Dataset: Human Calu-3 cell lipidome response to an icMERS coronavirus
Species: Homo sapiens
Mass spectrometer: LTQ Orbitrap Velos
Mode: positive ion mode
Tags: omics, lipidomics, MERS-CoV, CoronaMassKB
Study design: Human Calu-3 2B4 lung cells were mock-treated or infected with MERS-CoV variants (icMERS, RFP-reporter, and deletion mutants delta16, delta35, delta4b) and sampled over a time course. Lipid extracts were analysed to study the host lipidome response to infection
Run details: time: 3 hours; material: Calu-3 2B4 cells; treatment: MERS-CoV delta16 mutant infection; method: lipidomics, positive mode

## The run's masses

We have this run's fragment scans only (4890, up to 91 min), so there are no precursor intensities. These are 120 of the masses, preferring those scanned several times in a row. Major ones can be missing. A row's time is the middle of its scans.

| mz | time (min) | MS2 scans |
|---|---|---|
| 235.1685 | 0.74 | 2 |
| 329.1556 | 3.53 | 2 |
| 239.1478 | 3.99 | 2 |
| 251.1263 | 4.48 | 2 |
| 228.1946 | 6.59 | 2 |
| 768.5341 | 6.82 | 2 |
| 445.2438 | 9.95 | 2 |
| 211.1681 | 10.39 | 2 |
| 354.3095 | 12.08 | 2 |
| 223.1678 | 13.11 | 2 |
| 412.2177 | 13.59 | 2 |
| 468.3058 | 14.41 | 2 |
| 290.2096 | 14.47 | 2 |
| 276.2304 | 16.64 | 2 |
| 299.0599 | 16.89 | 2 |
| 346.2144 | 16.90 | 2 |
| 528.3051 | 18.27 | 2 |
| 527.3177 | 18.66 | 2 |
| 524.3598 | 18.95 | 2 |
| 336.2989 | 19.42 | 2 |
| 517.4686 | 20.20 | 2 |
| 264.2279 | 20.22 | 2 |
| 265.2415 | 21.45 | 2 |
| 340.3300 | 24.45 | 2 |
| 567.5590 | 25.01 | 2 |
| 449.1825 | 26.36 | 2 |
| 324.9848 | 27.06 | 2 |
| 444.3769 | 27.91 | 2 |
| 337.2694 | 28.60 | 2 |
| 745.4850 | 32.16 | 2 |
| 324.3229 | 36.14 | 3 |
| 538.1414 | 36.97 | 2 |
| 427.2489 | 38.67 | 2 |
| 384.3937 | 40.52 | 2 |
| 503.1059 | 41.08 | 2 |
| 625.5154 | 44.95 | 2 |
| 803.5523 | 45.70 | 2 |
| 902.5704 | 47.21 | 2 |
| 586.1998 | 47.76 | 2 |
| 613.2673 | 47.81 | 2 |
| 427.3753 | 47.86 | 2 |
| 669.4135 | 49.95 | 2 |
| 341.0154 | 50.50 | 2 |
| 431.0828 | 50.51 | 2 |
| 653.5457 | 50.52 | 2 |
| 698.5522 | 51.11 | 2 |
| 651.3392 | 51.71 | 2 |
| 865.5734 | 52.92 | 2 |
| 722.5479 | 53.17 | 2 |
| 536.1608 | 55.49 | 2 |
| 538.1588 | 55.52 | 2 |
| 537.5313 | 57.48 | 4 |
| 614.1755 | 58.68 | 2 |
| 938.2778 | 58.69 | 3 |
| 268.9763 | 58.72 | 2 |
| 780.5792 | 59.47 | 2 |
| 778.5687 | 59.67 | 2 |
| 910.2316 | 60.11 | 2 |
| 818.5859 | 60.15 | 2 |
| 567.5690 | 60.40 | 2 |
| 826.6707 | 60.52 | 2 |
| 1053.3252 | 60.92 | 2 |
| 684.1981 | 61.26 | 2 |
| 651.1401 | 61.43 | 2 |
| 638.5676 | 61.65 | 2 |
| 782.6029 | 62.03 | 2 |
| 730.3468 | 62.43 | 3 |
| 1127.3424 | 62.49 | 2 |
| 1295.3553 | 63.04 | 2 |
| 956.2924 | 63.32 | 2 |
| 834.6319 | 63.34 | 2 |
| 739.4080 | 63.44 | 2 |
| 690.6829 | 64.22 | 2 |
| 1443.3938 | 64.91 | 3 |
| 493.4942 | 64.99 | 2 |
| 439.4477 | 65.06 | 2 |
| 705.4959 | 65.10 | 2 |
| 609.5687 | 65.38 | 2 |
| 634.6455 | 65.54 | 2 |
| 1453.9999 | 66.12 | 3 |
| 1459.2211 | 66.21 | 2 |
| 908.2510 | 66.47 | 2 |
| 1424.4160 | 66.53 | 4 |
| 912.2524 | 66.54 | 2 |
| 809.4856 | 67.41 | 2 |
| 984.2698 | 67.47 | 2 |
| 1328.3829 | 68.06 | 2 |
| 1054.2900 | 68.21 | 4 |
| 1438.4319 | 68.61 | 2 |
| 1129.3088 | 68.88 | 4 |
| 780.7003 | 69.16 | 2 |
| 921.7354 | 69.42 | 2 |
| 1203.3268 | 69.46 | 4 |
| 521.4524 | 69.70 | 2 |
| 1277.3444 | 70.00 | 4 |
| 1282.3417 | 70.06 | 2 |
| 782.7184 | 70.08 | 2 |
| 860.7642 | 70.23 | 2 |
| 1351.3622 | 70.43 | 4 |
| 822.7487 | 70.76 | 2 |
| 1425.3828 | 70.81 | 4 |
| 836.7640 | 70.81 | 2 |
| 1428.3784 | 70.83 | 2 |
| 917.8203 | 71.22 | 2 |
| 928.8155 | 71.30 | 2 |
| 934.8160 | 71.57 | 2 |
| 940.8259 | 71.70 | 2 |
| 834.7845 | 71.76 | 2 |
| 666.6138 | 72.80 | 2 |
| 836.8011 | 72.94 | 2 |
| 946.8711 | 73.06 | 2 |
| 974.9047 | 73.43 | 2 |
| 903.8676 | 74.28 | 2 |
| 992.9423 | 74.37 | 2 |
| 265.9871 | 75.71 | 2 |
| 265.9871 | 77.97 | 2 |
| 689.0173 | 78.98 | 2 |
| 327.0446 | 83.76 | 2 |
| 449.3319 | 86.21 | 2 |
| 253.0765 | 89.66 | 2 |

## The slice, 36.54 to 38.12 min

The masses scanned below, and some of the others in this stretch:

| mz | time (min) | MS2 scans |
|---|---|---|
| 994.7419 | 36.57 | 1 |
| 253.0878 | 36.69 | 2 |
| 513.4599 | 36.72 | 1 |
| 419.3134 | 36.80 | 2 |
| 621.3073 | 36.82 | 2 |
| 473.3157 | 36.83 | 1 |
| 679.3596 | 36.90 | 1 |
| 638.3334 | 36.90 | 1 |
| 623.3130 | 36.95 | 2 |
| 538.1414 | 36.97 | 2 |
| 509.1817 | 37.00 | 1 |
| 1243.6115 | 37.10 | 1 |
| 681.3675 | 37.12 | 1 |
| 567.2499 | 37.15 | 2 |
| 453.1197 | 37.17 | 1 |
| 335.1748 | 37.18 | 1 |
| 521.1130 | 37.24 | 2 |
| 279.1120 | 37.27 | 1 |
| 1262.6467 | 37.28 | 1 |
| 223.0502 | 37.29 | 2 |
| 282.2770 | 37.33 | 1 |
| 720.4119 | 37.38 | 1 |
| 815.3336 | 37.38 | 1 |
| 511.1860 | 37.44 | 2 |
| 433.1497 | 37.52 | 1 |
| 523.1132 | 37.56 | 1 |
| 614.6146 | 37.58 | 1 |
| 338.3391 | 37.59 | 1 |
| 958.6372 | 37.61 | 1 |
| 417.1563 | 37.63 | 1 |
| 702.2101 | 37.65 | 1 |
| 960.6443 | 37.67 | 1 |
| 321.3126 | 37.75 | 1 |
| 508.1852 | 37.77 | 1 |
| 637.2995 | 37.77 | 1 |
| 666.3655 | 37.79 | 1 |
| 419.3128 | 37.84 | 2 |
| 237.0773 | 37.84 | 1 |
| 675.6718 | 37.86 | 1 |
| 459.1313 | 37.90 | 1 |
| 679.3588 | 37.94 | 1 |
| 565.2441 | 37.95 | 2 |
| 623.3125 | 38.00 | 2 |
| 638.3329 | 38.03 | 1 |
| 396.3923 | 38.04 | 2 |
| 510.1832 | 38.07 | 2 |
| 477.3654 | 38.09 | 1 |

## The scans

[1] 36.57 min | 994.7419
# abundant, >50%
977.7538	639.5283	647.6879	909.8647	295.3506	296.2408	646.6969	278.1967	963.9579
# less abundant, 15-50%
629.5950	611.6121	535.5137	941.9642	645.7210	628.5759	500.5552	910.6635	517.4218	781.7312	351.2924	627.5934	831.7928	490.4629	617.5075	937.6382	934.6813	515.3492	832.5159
Ion formula probably C57H102NO12+. The selected precursor is its M+2 isotope peak.

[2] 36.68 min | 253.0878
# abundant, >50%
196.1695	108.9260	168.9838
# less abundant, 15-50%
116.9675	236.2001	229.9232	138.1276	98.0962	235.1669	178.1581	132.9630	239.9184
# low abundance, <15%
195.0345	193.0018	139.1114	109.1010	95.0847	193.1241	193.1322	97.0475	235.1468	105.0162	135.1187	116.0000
By mass alone: 139.1114 C9H15O+, 109.1010 C8H13+, 95.0847 C7H11+.

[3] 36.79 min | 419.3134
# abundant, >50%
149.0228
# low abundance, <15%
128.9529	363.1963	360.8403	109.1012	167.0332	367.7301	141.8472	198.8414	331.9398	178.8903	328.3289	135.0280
C26H43O4+; most likely C26H42O4 as [M+H]+. No structure assigned. Estimated probability 0.76. Likely class: Benzene and substituted derivatives. This scan alone may not settle the call.
Structure candidates for C26H42O4 [M+H]+, most likely first:
- Diisononyl phthalate, CC(C)CCCCCCOC(=O)c1ccccc1C(=O)OCCCCCCC(C)C, p=7%
- Octyl decyl phthalate, CCCCCCCCCCOC(=O)c1ccccc1C(=O)OCCCCCCCC, p=5%
- Dinonyl phthalate, CCCCCCCCCOC(=O)c1ccccc1C(=O)OCCCCCCCCC, p=4%
- bis(2-ethylheptyl) benzene-1,2-dicarboxylate, CCCCCC(CC)COC(=O)c1ccccc1C(=O)OCC(CC)CCCCC, p=3%
- other, p=81%

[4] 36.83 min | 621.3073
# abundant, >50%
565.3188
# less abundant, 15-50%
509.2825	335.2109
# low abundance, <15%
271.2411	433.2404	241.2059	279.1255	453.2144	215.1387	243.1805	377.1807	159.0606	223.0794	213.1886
C33H51O7P2+; most likely C33H50O7P2 as [M+H]+. No structure assigned. Estimated probability 0.89. Likely class: Benzene and substituted derivatives. This scan alone may not settle the call.
Structure candidates for C33H50O7P2 [M+H]+, most likely first:
- CC(C)(C)c1ccc(OP2OCC3(CO2)COP(=O)(Oc2ccc(C(C)(C)C)cc2C(C)(C)C)OC3)c(C(C)(C)C)c1, p=29%
- CC(C)(C)c1ccc(OP2(=O)OCC3(CO2)COP(=O)(c2ccc(C(C)(C)C)cc2C(C)(C)C)OC3)c(C(C)(C)C)c1 (in silico), p=3%
- other, p=68%

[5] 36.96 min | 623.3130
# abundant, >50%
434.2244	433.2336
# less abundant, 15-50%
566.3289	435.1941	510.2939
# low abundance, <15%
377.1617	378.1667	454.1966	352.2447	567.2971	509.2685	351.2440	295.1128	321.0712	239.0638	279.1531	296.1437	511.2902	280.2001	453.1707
Ion formula probably C33H51O7P2+. The selected precursor is its M+2 isotope peak.

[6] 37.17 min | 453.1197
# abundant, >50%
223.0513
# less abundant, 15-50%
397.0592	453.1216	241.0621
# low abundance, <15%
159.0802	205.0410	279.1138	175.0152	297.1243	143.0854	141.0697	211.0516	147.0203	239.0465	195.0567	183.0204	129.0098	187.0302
Formula candidates: C21H27O7P2+, score 0.32. Neutral losses: C4H8 to 397.0592.

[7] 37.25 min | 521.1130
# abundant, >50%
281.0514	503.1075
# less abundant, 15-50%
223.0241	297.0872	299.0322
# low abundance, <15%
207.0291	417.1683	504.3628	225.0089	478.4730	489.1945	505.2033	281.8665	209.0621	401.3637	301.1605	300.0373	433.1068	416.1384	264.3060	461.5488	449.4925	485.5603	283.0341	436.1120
Likely siloxane background ion. This scan alone may not settle the call. Estimated probability 0.88.

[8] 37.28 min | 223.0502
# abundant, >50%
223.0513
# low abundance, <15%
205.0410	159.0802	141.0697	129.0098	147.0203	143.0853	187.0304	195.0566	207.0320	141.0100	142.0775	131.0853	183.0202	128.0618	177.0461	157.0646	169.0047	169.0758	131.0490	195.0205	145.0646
Ion formula probably C12H12ClO2+. This spectrum alone may not be enough to confirm it. Estimated probability 0.71.

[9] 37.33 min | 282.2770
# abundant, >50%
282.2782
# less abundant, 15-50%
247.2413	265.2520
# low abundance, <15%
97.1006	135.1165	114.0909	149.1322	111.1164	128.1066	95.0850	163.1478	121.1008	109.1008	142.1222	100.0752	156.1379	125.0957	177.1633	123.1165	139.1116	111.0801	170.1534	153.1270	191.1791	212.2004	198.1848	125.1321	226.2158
Peaks explained: 265.2520 C18H33O+, 247.2413 C18H31+, 135.1165 C10H15+, 97.1006 C7H13+. A weak lead: FA 18:1 amide, C18H35NO, [M+H]+. Estimated probability 0.61.

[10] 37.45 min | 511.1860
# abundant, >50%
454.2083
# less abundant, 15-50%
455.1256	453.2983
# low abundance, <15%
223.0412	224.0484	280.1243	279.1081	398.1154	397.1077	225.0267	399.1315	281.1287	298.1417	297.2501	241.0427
Formula candidates: C27H31N2O6S+, score 0.15. Neutral losses: C4H8 to 455.1256.

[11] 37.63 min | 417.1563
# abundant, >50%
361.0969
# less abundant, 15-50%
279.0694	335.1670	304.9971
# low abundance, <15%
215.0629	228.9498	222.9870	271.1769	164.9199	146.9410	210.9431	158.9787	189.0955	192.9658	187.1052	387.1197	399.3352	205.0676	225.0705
Ion formula probably C19H31O6P2+. This scan alone may not settle the call.

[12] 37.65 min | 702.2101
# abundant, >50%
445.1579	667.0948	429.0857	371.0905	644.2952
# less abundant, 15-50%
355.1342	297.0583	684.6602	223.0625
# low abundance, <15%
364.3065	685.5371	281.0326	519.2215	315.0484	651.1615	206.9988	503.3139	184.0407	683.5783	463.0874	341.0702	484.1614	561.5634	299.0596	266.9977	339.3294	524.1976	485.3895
Likely siloxane background ion. This scan alone may not settle the call. Estimated probability 0.93.

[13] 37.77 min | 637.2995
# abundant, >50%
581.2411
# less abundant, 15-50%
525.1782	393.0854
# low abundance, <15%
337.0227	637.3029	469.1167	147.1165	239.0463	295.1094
Formula candidates: C27H50NaO15+, score 0.67. Top candidate: [M+Na]+ of C27H50O15. Neutral losses: C4H8 to 581.2411.

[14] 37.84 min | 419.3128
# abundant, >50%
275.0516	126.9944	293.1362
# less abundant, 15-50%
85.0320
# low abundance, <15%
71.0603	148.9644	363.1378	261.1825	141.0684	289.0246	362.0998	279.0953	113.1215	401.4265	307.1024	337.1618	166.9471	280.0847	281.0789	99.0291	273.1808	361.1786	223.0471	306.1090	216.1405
Ion formula C26H43O4+; adduct and structure open. This scan alone may not settle the call. Some main peaks are unassigned, so the spectrum may be mixed.

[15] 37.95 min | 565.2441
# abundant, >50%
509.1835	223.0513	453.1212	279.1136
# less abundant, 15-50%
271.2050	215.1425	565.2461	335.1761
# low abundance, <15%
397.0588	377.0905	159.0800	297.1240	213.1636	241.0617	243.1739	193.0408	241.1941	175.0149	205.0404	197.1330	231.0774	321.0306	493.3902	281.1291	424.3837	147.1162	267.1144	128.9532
Assigned product ions: 509.1835 C25H35O7P2+, 223.0513 C11H12O3P+. Ion formula probably C29H43O7P2+. Estimated probability 0.58.

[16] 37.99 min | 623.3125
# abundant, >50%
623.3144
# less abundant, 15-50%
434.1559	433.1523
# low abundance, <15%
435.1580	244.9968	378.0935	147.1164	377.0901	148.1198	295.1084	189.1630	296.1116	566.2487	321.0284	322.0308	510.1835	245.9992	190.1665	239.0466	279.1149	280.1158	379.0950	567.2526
Ion formula probably C33H51O7P2+. The selected precursor is its M+2 isotope peak.

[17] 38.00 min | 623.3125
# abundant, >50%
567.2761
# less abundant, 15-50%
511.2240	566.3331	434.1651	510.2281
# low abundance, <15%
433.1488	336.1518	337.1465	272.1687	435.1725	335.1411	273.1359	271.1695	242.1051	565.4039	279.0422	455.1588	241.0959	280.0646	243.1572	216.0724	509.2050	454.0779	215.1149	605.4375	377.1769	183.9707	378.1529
Ion formula probably C33H51O7P2+. The selected precursor is its M+2 isotope peak. Estimated probability 0.63.

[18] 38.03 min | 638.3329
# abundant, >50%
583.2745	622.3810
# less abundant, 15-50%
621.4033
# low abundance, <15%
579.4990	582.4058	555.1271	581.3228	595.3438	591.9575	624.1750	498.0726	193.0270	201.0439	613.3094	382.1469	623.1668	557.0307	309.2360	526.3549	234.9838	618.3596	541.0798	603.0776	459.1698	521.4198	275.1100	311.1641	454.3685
Ion formula probably C33H54NO7P2+. Another ion of the same compound would help confirm this. Some main peaks are unassigned, so the spectrum may be mixed.

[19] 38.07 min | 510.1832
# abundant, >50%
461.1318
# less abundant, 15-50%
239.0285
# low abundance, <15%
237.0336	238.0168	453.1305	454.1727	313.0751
Formula candidates: C22H34NNaO9P+, score 0.13.

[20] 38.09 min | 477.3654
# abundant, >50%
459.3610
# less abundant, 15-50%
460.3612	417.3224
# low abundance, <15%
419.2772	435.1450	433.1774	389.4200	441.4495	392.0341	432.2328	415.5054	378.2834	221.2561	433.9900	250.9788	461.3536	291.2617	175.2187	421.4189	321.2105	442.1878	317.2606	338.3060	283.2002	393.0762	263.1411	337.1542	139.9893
Ion formula probably C28H49N2O4+. This scan alone may not settle the call.

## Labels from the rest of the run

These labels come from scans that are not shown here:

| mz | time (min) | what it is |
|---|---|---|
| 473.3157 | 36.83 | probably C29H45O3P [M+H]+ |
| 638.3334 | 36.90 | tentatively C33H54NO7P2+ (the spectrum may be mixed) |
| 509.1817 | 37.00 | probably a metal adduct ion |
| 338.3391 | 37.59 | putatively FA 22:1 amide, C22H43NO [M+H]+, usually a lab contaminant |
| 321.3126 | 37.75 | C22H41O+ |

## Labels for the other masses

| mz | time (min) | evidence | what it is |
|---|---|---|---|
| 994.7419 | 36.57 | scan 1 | perhaps an isotope peak of C57H102NO12+ |
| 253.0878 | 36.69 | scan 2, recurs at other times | no label (perhaps background, or a peak's tail) |
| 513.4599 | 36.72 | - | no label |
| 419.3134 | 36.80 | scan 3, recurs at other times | probably C26H42O4 [M+H]+ (perhaps background, or a peak's tail) |
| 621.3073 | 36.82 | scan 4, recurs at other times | probably C33H50O7P2 [M+H]+ (perhaps background, or a peak's tail) |
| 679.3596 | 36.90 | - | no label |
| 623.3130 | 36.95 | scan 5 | perhaps an isotope peak of C33H51O7P2+ |
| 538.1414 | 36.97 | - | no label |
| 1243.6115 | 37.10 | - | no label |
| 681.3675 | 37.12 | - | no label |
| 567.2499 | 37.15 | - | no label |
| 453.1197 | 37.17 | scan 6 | no label |
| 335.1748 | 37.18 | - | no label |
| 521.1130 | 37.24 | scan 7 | probably a siloxane background ion |
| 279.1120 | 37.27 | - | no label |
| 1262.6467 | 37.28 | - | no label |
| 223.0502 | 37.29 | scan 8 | tentatively C12H12ClO2+ |
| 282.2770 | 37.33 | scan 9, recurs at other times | tentatively FA 18:1 amide, C18H35NO [M+H]+, usually a lab contaminant (perhaps background, or a peak's tail) |
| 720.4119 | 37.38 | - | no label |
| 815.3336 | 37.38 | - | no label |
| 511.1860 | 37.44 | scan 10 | no label |
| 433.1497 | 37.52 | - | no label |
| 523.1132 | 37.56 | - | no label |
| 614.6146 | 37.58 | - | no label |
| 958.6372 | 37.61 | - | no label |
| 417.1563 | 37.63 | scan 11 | tentatively C19H31O6P2+ |
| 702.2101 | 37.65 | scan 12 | probably a siloxane background ion |
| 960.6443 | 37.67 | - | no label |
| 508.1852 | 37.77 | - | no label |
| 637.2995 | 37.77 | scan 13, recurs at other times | no label (perhaps background, or a peak's tail) |
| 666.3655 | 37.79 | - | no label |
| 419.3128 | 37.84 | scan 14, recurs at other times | probably C26H43O4+ (the spectrum may be mixed) (perhaps background, or a peak's tail) |
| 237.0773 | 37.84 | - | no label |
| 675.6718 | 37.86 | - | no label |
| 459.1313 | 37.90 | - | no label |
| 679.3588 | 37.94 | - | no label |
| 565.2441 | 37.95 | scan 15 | tentatively C29H43O7P2+ |
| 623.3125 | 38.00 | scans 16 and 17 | perhaps an isotope peak of C33H51O7P2+ |
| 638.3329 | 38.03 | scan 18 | tentatively C33H54NO7P2+ (the spectrum may be mixed) |
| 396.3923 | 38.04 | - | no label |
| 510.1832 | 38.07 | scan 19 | no label |
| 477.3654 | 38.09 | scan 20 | tentatively C28H49N2O4+ |